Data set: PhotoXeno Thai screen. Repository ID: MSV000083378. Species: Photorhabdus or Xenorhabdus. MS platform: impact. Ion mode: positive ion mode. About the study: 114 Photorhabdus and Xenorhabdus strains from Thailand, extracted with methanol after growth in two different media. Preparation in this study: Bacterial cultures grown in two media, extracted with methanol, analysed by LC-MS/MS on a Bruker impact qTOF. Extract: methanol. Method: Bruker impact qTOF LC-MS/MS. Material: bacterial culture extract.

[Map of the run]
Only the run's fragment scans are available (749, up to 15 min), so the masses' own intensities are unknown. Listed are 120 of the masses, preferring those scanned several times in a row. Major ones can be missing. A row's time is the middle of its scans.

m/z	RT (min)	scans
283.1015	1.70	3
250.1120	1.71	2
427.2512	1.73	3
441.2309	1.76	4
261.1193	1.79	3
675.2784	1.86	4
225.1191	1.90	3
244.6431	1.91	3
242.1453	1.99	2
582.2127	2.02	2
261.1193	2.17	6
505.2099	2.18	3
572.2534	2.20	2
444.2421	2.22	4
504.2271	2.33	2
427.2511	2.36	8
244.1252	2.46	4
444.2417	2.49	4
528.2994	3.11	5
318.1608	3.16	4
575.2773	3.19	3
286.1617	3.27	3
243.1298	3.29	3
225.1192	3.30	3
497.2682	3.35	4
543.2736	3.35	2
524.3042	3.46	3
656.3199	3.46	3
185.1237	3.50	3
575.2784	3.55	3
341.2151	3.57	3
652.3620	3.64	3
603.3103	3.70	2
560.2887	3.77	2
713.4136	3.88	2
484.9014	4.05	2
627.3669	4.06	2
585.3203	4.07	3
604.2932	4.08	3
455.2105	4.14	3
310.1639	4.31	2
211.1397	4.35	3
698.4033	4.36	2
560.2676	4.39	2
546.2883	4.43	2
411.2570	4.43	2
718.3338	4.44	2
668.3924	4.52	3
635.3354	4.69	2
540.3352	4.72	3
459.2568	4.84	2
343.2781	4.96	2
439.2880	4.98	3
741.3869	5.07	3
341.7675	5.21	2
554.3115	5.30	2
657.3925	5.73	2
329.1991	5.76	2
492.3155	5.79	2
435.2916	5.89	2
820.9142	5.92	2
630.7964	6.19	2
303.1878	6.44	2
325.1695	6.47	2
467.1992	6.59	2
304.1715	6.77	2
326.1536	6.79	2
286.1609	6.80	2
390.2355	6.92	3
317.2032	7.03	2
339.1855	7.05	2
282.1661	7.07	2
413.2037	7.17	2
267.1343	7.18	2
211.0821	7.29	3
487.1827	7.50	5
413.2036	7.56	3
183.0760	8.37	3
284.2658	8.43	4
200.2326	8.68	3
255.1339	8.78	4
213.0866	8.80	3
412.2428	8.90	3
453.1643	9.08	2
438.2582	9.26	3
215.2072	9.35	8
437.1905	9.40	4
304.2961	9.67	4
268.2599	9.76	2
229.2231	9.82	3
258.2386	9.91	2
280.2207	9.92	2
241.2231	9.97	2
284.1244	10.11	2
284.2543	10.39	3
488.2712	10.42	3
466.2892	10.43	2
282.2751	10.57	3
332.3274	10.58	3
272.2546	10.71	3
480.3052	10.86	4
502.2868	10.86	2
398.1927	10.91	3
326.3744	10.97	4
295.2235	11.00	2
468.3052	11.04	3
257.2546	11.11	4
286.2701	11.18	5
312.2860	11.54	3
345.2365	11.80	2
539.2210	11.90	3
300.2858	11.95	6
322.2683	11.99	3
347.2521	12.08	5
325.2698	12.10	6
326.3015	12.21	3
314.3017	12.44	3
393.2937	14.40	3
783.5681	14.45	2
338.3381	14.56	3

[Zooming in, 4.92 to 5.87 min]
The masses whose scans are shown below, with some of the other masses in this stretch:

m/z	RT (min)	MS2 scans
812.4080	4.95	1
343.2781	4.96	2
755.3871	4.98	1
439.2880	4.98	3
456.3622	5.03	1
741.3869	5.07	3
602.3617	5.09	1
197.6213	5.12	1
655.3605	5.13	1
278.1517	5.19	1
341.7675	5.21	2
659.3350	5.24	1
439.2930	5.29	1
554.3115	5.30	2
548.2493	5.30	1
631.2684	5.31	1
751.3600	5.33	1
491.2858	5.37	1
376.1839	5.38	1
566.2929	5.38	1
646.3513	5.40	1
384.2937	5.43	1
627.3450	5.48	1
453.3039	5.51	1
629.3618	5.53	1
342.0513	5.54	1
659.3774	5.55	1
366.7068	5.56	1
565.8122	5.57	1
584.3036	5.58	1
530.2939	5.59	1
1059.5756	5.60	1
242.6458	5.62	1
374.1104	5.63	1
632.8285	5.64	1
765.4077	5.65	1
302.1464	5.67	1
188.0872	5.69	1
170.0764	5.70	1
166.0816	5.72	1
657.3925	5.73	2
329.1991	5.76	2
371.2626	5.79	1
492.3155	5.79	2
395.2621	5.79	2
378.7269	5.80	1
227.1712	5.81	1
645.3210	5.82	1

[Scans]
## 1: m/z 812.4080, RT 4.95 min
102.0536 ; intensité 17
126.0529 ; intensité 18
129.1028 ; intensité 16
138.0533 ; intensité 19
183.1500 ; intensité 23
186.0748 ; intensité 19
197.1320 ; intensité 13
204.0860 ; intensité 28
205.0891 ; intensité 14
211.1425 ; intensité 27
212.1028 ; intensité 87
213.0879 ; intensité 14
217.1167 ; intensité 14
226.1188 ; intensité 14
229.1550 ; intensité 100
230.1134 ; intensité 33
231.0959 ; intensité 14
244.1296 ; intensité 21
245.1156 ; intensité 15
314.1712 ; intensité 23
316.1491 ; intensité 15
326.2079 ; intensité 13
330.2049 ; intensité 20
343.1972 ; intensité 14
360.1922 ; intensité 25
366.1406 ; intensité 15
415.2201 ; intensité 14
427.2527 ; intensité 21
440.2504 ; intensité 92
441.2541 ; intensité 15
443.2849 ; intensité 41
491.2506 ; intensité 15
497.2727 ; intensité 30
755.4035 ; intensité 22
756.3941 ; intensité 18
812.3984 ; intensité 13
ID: Fragments with one fitting formula: 102.0536 C4H8NO2+. No formula scored well. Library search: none.

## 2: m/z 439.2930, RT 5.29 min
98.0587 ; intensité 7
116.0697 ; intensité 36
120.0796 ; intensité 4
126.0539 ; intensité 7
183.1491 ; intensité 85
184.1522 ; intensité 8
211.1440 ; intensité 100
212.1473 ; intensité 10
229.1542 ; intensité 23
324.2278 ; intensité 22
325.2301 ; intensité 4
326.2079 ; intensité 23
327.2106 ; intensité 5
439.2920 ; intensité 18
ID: Ion C22H39N4O5+, likely [M+H]+ of C22H38N4O5; structure open. A better scan would help confirm this. (p = 0.79).
Peak assignments: m/z 439.2920 C22H39N4O5+ (precursor); m/z 324.2278 C17H30N3O3+; m/z 229.1542 C11H21N2O3+; m/z 211.1440 C11H19N2O2+; m/z 183.1491 C10H19N2O+; m/z 126.0539 C6H8NO2+; m/z 116.0697 C5H10NO2+; m/z 98.0587 C5H8NO+

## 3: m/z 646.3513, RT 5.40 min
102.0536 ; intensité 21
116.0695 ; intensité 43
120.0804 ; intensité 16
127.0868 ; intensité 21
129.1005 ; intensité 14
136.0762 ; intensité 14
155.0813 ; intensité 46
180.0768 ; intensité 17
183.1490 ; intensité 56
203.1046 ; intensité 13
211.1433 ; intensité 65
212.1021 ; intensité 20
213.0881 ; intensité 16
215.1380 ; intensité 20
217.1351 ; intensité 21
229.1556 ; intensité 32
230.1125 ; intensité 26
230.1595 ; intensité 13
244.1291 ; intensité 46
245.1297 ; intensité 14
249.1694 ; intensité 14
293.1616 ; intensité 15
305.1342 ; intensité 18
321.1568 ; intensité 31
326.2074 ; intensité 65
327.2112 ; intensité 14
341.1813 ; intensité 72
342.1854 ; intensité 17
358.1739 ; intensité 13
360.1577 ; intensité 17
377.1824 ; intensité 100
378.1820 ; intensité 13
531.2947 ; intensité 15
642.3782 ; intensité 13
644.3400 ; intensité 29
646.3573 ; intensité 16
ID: Fragments with one fitting formula: 116.0695 C5H10NO2+, 102.0536 C4H8NO2+. No formula scored well. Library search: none.

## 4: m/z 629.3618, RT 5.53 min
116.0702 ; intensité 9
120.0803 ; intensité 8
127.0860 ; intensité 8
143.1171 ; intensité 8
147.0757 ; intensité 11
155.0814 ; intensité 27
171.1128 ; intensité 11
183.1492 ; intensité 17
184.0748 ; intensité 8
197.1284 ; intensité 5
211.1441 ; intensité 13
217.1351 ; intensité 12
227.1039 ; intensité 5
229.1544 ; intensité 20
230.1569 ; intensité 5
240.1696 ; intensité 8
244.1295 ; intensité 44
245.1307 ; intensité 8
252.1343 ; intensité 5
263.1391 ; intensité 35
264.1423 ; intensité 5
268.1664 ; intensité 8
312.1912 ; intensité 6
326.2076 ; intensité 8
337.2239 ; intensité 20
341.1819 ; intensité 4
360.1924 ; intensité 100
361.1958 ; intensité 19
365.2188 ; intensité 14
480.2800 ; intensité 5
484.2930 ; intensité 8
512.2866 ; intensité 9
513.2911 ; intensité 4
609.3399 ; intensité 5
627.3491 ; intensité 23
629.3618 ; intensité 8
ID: Ion C32H49N6O7+, likely [M+H]+ of C32H48N6O7; structure open. (p = 0.77).
Peak assignments: m/z 629.3618 C32H49N6O7+ (precursor); m/z 512.2866 C27H38N5O5+; m/z 240.1696 C12H22N3O2+; m/z 229.1544 C11H21N2O3+; m/z 211.1441 C11H19N2O2+; m/z 197.1284 C10H17N2O2+; m/z 184.0748 C12H10NO+; m/z 183.1492 C10H19N2O+; m/z 171.1128 C8H15N2O2+; m/z 155.0814 C7H11N2O2+; m/z 147.0757 C5H11N2O3+; m/z 143.1171 C7H15N2O+; m/z 127.0860 C6H11N2O+; m/z 116.0702 C5H10NO2+

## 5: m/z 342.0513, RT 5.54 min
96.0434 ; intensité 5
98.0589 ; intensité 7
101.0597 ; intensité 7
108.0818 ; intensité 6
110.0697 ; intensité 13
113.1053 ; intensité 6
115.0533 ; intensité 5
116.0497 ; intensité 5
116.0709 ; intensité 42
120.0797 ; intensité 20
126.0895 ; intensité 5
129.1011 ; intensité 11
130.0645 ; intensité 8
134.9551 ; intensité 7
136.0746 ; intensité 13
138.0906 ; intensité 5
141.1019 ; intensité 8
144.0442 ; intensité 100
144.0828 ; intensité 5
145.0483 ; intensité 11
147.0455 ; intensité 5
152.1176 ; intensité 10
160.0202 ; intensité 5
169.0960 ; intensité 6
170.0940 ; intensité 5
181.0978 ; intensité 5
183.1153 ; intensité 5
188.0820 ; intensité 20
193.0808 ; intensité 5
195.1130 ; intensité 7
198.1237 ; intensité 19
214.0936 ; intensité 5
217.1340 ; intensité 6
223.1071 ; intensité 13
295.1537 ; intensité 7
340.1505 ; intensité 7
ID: Tentative composition C16H12N3O4S+. A better scan would help confirm this.

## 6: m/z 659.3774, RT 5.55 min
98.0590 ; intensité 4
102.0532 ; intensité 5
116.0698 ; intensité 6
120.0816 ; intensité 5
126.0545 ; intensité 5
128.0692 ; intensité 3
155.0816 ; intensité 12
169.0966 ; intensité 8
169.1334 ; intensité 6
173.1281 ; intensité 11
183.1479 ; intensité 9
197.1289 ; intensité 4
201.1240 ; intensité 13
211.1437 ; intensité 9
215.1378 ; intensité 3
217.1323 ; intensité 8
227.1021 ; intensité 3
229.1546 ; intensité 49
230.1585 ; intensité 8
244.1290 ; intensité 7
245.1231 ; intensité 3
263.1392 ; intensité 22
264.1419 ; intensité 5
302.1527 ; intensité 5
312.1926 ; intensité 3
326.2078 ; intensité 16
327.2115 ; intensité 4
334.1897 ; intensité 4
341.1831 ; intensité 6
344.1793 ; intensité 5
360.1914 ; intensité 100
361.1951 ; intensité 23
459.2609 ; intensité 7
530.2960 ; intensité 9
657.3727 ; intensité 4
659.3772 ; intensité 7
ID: Ion C33H51N6O8+, likely [M+H]+ of C33H50N6O8; structure open. (p = 0.86). Likely class: Polypeptides.
Peak assignments: m/z 459.2609 C24H35N4O5+; m/z 217.1323 C13H17N2O+; m/z 211.1437 C11H19N2O2+; m/z 197.1289 C10H17N2O2+; m/z 183.1479 C10H19N2O+; m/z 173.1281 C8H17N2O2+; m/z 169.1334 C9H17N2O+; m/z 169.0966 C8H13N2O2+; m/z 155.0816 C7H11N2O2+; m/z 126.0545 C6H8NO2+; m/z 116.0698 C5H10NO2+; m/z 102.0532 C4H8NO2+

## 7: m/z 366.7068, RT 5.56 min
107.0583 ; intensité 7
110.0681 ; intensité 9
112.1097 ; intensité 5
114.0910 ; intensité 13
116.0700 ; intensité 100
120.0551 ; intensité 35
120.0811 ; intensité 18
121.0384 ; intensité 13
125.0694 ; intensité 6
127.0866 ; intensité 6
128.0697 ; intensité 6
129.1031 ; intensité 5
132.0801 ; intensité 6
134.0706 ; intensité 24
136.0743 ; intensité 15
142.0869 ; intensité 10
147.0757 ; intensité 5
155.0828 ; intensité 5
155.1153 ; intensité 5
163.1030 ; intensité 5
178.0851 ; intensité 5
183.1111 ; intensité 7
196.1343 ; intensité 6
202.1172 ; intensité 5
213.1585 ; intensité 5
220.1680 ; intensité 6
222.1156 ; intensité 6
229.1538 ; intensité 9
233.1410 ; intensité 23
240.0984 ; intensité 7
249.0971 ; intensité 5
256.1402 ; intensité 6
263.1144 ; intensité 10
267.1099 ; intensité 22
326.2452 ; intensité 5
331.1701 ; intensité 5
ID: Fragments with one fitting formula: 129.1031 C6H13N2O+, 116.0700 C5H10NO2+. No formula scored well. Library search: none.

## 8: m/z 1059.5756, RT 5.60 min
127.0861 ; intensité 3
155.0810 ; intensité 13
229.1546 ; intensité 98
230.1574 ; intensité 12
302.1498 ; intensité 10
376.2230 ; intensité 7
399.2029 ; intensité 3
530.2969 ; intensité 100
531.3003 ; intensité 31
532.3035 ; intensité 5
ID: Composition C54H79N10O12+; not identified further. Much of the strong signal is not assigned to this ion.

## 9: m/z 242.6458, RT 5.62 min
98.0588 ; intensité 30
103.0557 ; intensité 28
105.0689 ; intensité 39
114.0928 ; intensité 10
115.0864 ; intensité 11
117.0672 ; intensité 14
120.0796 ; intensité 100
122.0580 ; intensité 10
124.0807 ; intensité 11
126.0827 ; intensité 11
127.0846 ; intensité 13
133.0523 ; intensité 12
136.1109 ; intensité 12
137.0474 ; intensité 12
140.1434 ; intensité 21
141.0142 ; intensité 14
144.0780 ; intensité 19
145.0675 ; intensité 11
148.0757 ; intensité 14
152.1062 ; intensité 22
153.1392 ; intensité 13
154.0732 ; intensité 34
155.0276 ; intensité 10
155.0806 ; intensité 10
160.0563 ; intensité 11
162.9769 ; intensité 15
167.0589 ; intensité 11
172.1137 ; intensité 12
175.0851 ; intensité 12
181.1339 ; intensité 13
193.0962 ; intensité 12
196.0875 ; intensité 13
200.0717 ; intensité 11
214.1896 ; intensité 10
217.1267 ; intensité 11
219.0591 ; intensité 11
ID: No formula scored well. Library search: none.

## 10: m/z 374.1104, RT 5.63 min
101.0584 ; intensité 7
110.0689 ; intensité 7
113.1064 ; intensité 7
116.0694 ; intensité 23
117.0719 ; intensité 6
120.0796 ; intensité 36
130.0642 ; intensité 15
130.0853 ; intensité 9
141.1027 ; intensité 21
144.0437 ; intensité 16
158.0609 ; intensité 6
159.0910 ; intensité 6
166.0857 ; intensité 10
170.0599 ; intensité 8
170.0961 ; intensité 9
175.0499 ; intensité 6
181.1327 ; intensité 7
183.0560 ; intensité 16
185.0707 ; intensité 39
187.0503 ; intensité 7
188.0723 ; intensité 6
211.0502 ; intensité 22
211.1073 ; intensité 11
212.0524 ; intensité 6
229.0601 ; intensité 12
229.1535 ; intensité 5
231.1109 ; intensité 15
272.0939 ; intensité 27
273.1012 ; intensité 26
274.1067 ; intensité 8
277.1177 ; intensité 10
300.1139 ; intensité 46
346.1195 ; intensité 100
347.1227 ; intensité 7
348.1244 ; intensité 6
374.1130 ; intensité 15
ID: Fragments with one fitting formula: 116.0694 C5H10NO2+, 113.1064 C6H13N2+. Formula candidates: C21H16N3O4+ 0.17. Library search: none.

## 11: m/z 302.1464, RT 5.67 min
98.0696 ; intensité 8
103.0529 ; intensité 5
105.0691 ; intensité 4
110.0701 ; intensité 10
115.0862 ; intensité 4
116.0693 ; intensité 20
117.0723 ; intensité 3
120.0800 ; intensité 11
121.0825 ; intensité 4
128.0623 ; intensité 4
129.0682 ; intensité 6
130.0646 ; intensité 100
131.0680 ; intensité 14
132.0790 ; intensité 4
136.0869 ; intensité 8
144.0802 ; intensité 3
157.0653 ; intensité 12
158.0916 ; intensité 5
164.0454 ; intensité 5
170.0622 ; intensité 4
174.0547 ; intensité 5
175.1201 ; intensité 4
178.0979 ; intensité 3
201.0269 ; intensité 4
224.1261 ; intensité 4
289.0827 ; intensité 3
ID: Fragments with one fitting formula: 116.0693 C5H10NO2+. Formula candidates: C16H20N3O3+ 0.32. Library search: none.

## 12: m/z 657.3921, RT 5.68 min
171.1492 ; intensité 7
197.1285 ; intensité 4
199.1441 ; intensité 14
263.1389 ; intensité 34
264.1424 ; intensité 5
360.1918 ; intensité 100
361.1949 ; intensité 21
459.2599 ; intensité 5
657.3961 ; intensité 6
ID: [M+H]+ of C34H52N6O7; probably CC(C)C(N)C(=O)NC(C(=O)NC(C(=O)N1CCCC1C(=O)N1CCCC1C(=O)NC(Cc1ccccc1)C(=O)O)C(C)C)C(C)C or a near isomer. (p = 0.72). Likely class: Polypeptides.
Peak assignments: m/z 657.3961 C34H53N6O7+ (precursor); m/z 459.2599 C24H35N4O5+; m/z 199.1441 C10H19N2O2+; m/z 171.1492 C9H19N2O+

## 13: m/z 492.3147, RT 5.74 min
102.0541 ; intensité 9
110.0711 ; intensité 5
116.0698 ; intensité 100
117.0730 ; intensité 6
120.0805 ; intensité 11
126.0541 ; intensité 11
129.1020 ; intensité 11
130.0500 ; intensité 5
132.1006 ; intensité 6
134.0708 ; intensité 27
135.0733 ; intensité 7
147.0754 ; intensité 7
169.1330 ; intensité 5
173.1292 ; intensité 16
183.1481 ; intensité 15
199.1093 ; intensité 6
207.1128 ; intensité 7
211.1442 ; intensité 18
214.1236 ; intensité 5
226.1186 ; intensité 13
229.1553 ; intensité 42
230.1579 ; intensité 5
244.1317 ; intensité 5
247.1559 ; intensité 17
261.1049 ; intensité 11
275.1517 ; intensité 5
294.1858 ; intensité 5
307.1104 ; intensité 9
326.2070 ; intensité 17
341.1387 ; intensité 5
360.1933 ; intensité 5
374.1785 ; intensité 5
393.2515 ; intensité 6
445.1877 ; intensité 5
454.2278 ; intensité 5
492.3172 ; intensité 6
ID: Fragments with one fitting formula: 116.0698 C5H10NO2+, 102.0541 C4H8NO2+. No formula scored well. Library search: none.

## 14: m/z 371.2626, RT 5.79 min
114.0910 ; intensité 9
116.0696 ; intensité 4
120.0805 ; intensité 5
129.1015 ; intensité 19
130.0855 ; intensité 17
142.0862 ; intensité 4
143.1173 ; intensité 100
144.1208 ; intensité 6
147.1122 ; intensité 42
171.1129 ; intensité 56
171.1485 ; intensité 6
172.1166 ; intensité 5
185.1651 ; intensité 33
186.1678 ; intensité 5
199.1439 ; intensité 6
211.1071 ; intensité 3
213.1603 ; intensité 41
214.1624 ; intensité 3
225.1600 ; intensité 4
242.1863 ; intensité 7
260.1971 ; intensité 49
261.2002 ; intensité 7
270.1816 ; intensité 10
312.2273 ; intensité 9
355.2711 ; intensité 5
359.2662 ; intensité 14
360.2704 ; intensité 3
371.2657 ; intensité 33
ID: Tentative composition C23H35N2O2+. A better scan would help confirm this. (p = 0.63).
Peak assignments: m/z 371.2657 C23H35N2O2+ (precursor); m/z 312.2273 C21H30NO+; m/z 270.1816 C18H24NO+; m/z 260.1971 C17H26NO+; m/z 242.1863 C17H24N+; m/z 199.1439 C10H19N2O2+; m/z 185.1651 C10H21N2O+; m/z 171.1485 C9H19N2O+; m/z 171.1129 C8H15N2O2+; m/z 147.1122 C6H15N2O2+; m/z 143.1173 C7H15N2O+; m/z 130.0855 C6H12NO2+; m/z 129.1015 C6H13N2O+; m/z 114.0910 C6H12NO+

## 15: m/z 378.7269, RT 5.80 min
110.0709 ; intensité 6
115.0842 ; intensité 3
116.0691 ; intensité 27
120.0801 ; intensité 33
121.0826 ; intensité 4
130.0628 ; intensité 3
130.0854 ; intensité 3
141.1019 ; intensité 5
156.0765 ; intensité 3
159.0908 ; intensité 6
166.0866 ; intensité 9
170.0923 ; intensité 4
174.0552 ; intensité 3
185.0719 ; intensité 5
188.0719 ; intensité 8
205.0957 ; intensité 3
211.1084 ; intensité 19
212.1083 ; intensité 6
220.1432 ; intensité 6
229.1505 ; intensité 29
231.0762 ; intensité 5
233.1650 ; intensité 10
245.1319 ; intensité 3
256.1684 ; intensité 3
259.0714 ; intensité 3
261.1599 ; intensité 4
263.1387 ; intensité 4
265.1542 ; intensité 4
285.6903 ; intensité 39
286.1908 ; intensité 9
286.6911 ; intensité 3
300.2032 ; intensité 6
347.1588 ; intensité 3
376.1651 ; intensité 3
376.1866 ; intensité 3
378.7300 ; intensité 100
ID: Fragments with one fitting formula: 116.0691 C5H10NO2+, 115.0842 C5H11N2O+. No formula scored well. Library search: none.

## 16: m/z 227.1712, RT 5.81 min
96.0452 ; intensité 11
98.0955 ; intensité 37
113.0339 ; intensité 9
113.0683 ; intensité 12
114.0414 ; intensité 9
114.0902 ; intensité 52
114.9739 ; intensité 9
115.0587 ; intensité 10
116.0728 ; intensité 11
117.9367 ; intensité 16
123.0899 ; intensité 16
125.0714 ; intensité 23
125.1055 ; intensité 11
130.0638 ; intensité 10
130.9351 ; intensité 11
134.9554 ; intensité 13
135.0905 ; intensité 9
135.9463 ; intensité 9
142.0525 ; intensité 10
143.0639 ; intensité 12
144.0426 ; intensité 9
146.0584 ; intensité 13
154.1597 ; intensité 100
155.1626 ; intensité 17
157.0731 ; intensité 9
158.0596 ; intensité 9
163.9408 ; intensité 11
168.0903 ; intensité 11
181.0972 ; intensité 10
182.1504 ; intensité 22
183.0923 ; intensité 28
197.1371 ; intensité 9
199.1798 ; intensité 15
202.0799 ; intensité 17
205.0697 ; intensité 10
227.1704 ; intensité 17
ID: Composition C12H23N2O2+; not identified further. (p = 0.95). Likely class: Carboxylic acids and derivatives. A better scan would help confirm this.
Peak assignments: m/z 199.1798 C11H23N2O+; m/z 154.1597 C10H20N+; m/z 125.1055 C7H13N2+; m/z 125.0714 C6H9N2O+; m/z 123.0899 C7H11N2+; m/z 114.0902 C6H12NO+; m/z 113.0339 C4H5N2O2+; m/z 98.0955 C6H12N+; m/z 96.0452 C5H6NO+

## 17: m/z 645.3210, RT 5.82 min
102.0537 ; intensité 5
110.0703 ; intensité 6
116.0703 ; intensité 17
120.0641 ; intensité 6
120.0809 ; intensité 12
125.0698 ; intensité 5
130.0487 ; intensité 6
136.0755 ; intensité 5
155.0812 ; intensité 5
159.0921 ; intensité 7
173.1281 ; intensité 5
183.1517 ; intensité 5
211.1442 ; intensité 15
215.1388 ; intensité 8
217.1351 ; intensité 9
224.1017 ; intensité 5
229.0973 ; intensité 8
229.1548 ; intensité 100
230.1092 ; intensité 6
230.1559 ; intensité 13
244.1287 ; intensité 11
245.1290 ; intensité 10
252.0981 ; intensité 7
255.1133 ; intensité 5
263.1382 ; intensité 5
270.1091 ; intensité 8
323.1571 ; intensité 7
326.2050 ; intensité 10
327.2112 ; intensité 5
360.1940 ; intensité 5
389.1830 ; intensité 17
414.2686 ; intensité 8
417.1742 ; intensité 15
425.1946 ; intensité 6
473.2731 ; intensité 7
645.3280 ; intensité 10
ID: Fragments with one fitting formula: 120.0641 C4H10NO3+, 116.0703 C5H10NO2+, 102.0537 C4H8NO2+. No formula scored well. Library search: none.

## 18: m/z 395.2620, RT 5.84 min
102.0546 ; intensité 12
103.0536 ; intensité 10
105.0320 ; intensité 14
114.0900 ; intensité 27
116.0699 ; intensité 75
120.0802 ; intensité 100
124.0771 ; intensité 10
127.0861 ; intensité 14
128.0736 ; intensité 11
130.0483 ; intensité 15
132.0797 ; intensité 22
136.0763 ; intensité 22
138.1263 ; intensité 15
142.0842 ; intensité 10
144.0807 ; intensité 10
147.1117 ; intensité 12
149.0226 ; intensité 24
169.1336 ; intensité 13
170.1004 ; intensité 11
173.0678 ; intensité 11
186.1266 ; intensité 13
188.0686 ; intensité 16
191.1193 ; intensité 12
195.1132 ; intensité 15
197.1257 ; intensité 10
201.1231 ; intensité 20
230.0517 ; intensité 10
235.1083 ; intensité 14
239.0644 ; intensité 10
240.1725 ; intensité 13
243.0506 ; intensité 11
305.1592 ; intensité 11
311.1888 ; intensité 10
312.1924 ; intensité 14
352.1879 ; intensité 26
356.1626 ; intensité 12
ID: Fragments with one fitting formula: 116.0699 C5H10NO2+, 102.0546 C4H8NO2+. Formula candidates: C20H35N4O4+ 0.09. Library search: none.

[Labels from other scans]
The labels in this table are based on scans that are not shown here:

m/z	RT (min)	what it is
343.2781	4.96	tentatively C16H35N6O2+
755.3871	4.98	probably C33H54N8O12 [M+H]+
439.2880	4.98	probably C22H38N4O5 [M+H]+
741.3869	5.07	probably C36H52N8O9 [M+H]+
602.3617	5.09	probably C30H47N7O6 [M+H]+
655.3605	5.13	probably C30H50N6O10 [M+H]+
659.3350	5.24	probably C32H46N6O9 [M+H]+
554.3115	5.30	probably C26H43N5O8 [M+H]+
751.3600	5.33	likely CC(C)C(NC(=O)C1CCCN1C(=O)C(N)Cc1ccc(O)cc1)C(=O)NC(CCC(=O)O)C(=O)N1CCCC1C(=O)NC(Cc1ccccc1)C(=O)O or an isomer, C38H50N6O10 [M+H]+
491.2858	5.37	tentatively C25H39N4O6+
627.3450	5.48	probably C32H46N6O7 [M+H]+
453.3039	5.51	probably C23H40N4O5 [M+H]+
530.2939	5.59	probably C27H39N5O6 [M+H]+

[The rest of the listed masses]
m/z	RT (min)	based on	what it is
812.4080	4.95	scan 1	not assigned
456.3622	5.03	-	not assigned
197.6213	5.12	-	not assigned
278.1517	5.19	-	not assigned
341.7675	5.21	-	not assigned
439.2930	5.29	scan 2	probably C22H38N4O5 [M+H]+
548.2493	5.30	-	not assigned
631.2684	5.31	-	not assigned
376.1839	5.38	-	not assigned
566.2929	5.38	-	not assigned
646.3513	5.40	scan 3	not assigned
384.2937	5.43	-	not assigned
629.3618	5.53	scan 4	probably C32H48N6O7 [M+H]+
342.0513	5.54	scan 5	tentatively C16H12N3O4S+
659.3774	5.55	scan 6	probably C33H50N6O8 [M+H]+
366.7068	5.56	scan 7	not assigned
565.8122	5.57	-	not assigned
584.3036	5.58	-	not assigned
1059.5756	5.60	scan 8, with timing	probably [2M+H]+ of the molecule that gives 530.2939 (C27H39N5O6)
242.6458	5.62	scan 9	not assigned
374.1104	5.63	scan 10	not assigned
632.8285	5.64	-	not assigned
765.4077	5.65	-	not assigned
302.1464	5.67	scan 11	not assigned
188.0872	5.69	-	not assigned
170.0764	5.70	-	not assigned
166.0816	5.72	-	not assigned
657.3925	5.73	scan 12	likely CC(C)C(N)C(=O)NC(C(=O)NC(C(=O)N1CCCC1C(=O)N1CCCC1C(=O)NC(Cc1ccccc1)C(=O)O)C(C)C)C(C)C or an isomer, C34H52N6O7 [M+H]+
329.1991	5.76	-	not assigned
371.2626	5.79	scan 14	tentatively C23H35N2O2+
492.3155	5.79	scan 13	not assigned
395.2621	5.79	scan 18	not assigned
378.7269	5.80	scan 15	not assigned
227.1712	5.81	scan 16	probably C12H23N2O2+
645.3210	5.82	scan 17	not assigned

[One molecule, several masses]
- At 5.59 min, 2 masses probably come from one molecule, C27H39N5O6: 530.2939 [M+H]+ and 1059.5756 [2M+H]+.